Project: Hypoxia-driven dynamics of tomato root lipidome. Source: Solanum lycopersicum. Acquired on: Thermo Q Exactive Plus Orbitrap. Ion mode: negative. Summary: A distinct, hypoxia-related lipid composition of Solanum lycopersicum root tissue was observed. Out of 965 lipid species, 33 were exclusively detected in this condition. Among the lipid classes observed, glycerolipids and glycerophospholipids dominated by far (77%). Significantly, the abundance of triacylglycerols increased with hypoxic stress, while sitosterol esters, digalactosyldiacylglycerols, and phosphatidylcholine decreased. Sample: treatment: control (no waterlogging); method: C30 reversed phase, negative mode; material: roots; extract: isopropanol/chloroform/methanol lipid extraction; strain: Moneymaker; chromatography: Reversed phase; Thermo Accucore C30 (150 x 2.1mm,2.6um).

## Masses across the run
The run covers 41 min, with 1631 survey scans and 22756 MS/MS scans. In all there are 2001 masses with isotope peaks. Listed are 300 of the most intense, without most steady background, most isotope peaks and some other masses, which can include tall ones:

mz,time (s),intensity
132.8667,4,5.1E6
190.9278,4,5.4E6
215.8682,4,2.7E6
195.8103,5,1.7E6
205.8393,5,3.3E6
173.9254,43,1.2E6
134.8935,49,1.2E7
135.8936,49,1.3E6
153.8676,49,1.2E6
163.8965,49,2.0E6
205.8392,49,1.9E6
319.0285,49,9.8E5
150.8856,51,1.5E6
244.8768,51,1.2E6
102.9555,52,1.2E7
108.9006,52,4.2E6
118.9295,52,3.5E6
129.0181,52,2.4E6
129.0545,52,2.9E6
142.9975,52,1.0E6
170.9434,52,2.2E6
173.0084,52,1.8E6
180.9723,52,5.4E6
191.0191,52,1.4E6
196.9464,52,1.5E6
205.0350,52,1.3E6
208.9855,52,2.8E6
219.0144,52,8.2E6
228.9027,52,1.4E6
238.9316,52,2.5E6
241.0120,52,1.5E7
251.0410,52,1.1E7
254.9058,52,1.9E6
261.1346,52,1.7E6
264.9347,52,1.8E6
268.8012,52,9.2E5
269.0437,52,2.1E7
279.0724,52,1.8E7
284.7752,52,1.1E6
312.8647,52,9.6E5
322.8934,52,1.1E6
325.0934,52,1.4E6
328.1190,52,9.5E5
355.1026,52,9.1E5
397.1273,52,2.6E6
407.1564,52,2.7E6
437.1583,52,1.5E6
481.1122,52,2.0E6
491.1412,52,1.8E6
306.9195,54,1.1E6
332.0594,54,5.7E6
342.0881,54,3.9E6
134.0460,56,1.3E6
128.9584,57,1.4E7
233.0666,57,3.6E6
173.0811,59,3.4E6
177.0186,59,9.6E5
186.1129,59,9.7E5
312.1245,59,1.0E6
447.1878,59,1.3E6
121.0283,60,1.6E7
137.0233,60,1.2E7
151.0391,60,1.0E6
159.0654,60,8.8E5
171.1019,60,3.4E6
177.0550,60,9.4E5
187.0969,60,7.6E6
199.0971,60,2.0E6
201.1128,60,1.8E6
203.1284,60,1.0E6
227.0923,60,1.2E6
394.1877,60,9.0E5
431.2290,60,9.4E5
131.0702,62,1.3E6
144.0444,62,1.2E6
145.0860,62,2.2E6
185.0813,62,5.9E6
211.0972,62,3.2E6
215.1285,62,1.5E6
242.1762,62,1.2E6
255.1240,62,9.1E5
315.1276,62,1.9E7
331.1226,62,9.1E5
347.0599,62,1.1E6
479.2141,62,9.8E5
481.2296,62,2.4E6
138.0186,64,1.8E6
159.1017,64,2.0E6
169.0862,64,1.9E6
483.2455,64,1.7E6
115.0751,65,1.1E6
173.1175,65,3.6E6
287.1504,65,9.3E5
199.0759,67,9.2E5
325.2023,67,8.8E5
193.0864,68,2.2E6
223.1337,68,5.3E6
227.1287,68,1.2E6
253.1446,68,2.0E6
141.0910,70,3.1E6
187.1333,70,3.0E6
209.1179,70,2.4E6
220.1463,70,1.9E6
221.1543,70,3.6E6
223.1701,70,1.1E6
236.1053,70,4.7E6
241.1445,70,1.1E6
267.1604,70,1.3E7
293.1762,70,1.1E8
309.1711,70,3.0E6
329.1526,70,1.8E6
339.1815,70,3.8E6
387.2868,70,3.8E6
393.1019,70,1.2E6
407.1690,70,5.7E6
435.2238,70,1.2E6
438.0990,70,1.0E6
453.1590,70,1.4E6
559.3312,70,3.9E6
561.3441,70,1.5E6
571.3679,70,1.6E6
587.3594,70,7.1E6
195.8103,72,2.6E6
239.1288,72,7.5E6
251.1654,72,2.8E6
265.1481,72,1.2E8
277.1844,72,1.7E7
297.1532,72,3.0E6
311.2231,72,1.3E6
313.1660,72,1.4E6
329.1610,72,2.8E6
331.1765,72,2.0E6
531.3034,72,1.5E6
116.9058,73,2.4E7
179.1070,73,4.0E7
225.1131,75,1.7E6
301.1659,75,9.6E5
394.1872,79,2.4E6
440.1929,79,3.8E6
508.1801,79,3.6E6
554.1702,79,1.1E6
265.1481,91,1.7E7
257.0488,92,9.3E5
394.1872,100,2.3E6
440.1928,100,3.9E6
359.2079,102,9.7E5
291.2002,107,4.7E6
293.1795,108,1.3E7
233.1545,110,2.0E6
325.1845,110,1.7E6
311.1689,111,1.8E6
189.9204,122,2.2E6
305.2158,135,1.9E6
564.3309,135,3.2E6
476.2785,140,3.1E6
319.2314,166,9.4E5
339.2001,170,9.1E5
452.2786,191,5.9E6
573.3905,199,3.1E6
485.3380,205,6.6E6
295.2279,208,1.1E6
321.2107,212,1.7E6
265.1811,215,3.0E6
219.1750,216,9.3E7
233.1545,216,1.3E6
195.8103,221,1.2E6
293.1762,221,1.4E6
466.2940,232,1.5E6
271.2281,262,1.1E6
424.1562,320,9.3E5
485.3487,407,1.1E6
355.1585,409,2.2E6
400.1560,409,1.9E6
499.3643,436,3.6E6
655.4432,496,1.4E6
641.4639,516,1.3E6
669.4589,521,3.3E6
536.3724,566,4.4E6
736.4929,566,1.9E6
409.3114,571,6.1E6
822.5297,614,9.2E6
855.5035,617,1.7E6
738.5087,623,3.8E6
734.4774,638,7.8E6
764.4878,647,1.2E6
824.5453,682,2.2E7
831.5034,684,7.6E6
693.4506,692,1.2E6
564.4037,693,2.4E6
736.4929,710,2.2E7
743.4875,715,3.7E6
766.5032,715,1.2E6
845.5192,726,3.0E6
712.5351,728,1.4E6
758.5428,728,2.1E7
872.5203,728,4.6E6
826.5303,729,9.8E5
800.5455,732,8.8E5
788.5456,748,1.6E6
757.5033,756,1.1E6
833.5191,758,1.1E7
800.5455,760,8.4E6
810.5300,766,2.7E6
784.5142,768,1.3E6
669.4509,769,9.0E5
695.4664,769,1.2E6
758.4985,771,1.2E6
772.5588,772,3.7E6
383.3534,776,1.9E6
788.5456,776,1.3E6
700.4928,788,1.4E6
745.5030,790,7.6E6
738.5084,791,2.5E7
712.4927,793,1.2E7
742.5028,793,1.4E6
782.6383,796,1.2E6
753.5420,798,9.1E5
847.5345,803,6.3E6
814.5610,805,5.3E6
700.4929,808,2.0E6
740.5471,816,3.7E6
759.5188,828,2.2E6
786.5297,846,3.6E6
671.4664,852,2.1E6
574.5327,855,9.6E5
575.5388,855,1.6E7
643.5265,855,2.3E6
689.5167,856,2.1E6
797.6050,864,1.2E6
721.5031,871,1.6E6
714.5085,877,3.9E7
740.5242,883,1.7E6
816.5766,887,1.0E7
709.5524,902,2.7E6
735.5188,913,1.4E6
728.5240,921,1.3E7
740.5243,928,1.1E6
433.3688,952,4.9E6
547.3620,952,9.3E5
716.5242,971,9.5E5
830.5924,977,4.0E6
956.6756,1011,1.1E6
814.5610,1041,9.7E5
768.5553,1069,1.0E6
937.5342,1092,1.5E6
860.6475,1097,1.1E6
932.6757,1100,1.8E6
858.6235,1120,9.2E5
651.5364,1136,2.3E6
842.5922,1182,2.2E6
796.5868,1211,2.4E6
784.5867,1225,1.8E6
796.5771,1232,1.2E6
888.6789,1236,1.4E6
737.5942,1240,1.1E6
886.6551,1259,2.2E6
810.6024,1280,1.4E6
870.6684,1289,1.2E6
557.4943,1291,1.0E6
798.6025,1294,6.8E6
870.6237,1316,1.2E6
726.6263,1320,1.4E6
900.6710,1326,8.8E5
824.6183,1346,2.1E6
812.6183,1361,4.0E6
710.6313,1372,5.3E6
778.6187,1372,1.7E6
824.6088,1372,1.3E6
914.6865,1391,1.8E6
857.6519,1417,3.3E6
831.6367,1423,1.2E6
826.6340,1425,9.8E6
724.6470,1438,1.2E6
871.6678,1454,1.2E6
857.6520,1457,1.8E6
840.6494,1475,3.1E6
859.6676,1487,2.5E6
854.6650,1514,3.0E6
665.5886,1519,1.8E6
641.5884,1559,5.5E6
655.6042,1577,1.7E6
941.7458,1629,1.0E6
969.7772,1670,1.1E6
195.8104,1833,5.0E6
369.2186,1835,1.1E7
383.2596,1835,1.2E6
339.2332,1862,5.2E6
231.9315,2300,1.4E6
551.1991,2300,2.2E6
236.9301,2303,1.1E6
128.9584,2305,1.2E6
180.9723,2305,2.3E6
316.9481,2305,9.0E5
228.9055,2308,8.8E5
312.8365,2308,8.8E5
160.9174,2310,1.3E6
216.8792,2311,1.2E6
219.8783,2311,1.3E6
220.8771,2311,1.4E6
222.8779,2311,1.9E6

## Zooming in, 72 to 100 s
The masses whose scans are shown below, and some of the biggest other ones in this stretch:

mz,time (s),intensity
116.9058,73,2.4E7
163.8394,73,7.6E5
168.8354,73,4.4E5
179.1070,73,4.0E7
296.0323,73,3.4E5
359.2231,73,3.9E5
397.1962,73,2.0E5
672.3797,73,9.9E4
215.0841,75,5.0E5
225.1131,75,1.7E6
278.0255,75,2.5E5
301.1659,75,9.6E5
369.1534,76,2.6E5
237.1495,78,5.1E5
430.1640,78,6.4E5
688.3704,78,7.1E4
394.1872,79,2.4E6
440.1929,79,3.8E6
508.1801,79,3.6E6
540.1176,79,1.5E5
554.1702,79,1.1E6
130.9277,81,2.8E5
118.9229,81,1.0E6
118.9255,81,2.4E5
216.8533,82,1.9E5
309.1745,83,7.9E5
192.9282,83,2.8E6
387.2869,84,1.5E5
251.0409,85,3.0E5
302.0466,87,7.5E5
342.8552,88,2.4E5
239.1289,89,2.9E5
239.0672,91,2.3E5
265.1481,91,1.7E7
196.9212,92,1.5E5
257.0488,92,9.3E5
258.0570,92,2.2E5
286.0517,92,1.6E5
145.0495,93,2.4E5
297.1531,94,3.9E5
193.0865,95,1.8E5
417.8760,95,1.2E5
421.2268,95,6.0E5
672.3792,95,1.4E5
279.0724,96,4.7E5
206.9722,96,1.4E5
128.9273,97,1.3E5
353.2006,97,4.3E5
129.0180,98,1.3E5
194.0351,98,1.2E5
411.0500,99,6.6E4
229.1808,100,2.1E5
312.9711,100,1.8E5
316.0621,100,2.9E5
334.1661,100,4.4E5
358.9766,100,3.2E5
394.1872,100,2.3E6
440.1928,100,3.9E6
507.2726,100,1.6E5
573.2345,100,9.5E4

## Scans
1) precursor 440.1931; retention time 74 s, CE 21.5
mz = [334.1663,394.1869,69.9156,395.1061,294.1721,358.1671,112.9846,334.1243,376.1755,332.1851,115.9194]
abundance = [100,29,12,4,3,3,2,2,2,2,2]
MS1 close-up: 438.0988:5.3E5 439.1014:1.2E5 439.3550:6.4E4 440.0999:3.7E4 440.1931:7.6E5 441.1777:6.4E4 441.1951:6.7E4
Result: Composition C21H30NO9-; not identified further.
Fragment ions: 334.1663 C18H24NO5- (C3H6O4 lost); 394.1869 C20H28NO7- (CH2O2 lost)

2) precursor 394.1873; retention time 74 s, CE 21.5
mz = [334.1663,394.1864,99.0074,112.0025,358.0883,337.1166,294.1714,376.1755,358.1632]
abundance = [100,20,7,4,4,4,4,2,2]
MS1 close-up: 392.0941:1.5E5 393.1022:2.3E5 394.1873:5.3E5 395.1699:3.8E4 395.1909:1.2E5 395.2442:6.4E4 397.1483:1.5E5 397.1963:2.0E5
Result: Elutes with scan 1, and together they fit one molecule, C20H29NO7, as [M+HCOO]- there and [M-H]- here. The ion is then C20H28NO7-.
Fragment ions: 334.1663 C18H24NO5- (C2H4O2 lost); 394.1864 C20H28NO7- precursor

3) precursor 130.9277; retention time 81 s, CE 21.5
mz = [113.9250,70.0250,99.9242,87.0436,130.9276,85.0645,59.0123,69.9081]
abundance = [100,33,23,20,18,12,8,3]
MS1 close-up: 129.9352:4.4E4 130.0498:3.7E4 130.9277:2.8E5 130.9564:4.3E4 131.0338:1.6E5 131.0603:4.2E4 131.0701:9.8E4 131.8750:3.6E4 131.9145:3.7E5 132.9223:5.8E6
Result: Reads as inorganic or metal-containing ion. This scan alone may not settle the call. The spectrum may be mixed.

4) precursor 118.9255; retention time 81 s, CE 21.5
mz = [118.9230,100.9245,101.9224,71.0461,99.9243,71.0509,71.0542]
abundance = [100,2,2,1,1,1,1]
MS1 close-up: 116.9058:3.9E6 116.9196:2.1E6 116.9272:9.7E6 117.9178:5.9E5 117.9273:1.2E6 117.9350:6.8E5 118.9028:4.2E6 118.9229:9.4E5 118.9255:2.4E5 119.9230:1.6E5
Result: Reads as inorganic or metal-containing ion. The spectrum may be mixed.

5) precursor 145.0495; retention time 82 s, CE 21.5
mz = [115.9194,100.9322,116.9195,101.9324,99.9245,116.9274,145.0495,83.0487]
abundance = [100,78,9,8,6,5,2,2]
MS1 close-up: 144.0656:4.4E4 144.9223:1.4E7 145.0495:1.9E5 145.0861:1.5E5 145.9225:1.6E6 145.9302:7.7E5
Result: Reads as inorganic or metal-containing ion. The spectrum may be mixed.

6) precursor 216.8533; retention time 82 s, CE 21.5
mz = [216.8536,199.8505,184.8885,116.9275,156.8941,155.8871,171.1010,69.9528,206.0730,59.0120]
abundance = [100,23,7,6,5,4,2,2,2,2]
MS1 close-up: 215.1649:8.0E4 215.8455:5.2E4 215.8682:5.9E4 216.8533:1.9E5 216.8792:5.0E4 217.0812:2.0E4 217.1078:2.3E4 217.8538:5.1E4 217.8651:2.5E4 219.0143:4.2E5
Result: Reads as inorganic or metal-containing ion.

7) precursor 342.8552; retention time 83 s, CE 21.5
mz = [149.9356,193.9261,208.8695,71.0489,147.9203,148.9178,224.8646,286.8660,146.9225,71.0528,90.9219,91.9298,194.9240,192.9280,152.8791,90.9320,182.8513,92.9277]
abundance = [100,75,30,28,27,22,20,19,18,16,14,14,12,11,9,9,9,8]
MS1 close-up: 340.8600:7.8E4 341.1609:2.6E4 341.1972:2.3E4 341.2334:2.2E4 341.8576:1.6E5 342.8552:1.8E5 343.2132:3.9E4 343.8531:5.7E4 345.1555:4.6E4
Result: Reads as inorganic or metal-containing ion.

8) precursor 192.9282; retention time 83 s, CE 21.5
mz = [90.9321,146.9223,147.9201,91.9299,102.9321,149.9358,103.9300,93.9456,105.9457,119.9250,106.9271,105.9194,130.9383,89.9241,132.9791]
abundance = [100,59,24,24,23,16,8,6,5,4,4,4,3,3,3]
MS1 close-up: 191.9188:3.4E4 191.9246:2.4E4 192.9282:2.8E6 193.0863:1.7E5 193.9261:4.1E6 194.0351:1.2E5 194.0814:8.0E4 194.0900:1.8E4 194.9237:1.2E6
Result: Reads as inorganic or metal-containing ion.

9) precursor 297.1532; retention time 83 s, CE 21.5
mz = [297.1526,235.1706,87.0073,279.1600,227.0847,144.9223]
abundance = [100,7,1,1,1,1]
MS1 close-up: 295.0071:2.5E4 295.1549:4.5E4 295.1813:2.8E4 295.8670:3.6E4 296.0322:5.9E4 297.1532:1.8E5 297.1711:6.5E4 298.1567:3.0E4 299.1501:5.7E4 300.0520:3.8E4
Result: Ion C16H25O3S-, likely [M-H]- of C16H26O3S; structure open. This scan alone may not settle the call.
Fragment ions: 235.1706 C15H23O2- (CH2OS lost); 297.1526 C16H25O3S- precursor

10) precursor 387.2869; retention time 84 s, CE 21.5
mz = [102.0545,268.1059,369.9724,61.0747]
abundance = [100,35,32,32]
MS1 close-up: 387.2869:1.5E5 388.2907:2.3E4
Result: Best ion formula, uncertain: C20H39N2O5-. This scan alone may not settle the call.

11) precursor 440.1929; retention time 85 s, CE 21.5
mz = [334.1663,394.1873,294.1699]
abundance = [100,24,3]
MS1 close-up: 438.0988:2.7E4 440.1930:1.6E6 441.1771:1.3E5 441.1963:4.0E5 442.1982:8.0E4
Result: Composition C21H30NO9-; not identified further.
Fragment ions: 334.1663 C18H24NO5- (C3H6O4 lost); 394.1873 C20H28NO7- (CH2O2 lost)

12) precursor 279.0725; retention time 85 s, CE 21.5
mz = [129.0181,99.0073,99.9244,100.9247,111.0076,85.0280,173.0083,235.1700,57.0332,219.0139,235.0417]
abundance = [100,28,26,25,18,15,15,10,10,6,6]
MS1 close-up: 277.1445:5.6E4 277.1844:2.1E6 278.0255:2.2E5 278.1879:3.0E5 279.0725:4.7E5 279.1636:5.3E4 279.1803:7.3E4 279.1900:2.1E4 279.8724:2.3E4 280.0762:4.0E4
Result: Composition C10H15O9-; not identified further.

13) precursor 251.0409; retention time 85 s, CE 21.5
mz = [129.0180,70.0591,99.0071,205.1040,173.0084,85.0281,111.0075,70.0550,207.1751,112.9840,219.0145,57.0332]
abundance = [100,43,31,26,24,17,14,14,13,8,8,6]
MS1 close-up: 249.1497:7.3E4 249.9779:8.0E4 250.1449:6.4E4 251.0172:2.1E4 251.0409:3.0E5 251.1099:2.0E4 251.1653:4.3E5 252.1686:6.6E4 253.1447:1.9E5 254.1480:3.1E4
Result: Composition C8H11O9-; not identified further. The spectrum may be mixed.

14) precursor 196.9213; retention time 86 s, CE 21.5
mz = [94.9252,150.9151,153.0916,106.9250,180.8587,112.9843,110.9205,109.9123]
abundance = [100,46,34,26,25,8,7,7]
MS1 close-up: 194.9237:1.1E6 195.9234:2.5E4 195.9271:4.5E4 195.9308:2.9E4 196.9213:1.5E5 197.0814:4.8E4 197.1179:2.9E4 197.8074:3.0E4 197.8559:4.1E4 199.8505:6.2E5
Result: Reads as inorganic or metal-containing ion.

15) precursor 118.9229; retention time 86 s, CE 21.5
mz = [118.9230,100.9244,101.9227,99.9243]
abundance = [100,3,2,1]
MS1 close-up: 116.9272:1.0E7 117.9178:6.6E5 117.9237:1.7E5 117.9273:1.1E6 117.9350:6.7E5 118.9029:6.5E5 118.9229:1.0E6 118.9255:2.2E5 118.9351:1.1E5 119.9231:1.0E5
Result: Reads as inorganic or metal-containing ion. The spectrum may be mixed.

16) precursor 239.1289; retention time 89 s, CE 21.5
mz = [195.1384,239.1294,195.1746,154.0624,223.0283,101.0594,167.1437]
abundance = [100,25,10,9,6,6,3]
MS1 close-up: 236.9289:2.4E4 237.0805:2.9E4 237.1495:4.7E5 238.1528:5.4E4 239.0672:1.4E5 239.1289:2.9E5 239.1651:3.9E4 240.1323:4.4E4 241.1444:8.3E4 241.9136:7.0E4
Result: Ion C13H19O4-, likely [M-H]- of C13H20O4; structure open.
Fragment ions: 195.1384 C12H19O2- (CO2 lost); 239.1294 C13H19O4- precursor
Structure candidates for C13H20O4 [M-H]-, most likely first: CC(C)CC(=O)C1=C(O)C(CC(C)C)OC1=O 7%; CC(C)(C)C(=O)C1(O)OC(=O)C=C1C(C)(C)C (in silico) 7%; other 86%

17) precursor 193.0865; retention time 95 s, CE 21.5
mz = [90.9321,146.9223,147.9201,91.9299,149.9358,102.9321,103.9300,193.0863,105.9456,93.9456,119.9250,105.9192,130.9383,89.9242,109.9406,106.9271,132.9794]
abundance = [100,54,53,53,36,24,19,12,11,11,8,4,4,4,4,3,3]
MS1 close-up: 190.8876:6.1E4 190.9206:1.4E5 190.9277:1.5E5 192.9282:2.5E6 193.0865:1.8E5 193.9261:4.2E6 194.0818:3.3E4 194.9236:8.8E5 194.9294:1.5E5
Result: Reads as inorganic or metal-containing ion. The spectrum may be mixed.

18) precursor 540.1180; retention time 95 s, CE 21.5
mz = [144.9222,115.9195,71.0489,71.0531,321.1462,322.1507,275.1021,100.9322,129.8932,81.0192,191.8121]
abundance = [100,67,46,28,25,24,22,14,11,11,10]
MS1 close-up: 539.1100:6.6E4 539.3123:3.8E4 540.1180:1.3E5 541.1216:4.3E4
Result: Reads as inorganic or metal-containing ion.

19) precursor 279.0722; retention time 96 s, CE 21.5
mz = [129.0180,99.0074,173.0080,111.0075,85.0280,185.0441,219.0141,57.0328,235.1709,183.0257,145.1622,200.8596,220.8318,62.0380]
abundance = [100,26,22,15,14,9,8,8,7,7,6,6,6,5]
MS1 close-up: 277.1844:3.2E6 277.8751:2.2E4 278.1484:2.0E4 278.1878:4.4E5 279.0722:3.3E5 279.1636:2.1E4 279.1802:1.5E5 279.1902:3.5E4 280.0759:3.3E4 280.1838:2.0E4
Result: Composition C10H15O9-; not identified further.

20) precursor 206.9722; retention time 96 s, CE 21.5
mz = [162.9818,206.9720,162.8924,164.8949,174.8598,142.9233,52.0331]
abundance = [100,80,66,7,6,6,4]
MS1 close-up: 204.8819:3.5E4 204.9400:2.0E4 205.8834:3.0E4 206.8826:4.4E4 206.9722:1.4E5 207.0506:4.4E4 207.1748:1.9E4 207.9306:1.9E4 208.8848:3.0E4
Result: Reads as inorganic or metal-containing ion.

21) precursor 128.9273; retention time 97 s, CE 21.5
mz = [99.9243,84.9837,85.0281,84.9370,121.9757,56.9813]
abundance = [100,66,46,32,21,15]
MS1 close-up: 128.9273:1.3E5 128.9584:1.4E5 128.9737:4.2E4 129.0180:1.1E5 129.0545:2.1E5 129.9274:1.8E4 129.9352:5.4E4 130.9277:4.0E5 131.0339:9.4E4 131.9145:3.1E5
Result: Reads as inorganic or metal-containing ion. The spectrum may be mixed.

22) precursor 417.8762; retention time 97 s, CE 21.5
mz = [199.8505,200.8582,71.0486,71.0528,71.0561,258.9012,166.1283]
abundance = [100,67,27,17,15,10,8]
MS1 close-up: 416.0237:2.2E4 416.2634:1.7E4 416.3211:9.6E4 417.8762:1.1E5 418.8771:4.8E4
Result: Reads as inorganic or metal-containing ion.

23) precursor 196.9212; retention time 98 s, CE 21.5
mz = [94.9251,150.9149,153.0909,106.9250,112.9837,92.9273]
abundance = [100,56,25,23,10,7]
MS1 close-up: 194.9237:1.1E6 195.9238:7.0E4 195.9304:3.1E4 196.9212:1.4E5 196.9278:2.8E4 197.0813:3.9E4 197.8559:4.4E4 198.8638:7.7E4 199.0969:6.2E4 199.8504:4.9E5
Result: Reads as inorganic or metal-containing ion.

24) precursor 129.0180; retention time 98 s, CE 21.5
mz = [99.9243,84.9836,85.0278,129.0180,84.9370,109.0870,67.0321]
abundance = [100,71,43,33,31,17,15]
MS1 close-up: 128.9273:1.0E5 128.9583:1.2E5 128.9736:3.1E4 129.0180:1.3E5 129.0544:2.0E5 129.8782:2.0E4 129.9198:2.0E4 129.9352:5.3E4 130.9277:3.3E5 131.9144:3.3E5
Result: Reads as inorganic or metal-containing ion. The spectrum may be mixed.

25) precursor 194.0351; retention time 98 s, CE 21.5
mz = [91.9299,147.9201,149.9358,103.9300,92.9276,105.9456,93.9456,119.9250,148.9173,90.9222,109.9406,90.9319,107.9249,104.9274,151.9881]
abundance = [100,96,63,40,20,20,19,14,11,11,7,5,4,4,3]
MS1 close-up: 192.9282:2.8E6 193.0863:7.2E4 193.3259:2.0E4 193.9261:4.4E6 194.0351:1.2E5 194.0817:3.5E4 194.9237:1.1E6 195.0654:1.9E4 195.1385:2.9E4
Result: Reads as inorganic or metal-containing ion. The spectrum may be mixed.

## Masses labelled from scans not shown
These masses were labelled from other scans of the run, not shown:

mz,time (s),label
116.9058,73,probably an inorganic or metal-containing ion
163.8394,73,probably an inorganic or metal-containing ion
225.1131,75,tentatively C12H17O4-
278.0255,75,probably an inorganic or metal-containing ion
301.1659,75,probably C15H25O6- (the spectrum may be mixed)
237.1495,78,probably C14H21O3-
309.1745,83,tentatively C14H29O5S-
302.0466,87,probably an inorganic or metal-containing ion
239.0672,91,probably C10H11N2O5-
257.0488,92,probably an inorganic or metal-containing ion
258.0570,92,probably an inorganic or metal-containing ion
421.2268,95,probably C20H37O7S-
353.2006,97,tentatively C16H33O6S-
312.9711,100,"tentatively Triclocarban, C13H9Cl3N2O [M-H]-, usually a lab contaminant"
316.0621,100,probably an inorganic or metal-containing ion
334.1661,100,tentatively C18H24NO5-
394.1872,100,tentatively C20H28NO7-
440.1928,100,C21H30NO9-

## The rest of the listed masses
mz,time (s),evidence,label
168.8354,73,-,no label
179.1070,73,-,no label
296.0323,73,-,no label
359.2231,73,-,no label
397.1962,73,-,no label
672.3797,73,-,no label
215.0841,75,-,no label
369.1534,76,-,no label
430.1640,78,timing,probably [M+Cl]- of the molecule that gives 440.1929 (C20H29NO7)
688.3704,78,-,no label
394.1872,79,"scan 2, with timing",probably [M-H]- of the molecule that gives 440.1929 (C20H29NO7)
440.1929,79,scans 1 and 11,"C21H30NO9-, which with 394.1872, 430.1640 and 508.1801 fits [M+HCOO]- of C20H29NO7"
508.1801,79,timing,probably [M+HCOO+HCOONa]- of the molecule that gives 440.1929 (C20H29NO7)
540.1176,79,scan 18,probably an inorganic or metal-containing ion
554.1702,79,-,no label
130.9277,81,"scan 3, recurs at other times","probably an inorganic or metal-containing ion (perhaps background, or a peak's tail)"
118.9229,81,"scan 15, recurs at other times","probably an inorganic or metal-containing ion (perhaps background, or a peak's tail)"
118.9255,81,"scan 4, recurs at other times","probably an inorganic or metal-containing ion (perhaps background, or a peak's tail)"
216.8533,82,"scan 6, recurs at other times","probably an inorganic or metal-containing ion (perhaps background, or a peak's tail)"
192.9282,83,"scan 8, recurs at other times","probably an inorganic or metal-containing ion (perhaps background, or a peak's tail)"
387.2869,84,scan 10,tentatively C20H39N2O5-
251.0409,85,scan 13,probably C8H11O9- (the spectrum may be mixed)
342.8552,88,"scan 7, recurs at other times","probably an inorganic or metal-containing ion (perhaps background, or a peak's tail)"
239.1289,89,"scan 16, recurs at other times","probably C13H20O4 [M-H]- (perhaps background, or a peak's tail)"
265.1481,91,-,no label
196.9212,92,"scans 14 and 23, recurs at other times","probably an inorganic or metal-containing ion (perhaps background, or a peak's tail)"
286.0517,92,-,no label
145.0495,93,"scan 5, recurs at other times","probably an inorganic or metal-containing ion (perhaps background, or a peak's tail)"
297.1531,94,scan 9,probably C16H26O3S [M-H]-
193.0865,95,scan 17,probably an inorganic or metal-containing ion
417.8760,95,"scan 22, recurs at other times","probably an inorganic or metal-containing ion (perhaps background, or a peak's tail)"
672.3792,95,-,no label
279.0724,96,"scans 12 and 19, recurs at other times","probably C10H15O9- (perhaps background, or a peak's tail)"
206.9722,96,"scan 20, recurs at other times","probably an inorganic or metal-containing ion (perhaps background, or a peak's tail)"
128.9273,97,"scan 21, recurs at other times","probably an inorganic or metal-containing ion (perhaps background, or a peak's tail)"
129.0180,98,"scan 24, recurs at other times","probably an inorganic or metal-containing ion (perhaps background, or a peak's tail)"
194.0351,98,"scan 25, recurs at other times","probably an inorganic or metal-containing ion (perhaps background, or a peak's tail)"
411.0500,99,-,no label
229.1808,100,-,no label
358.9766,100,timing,"probably [M+HCOO]- of the molecule that gives 312.9711 (tentatively Triclocarban), usually a lab contaminant"
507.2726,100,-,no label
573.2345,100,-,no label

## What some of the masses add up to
- At 79 s, 4 masses probably come from one molecule, C20H29NO7: 440.1929 [M+HCOO]-, 394.1872 [M-H]-, 430.1640 [M+Cl]- and 508.1801 [M+HCOO+HCOONa]-.
- At 100 s, 2 masses probably come from one molecule, tentatively Triclocarban (C13H9Cl3N2O), usually a lab contaminant: 312.9711 [M-H]- and 358.9766 [M+HCOO]-.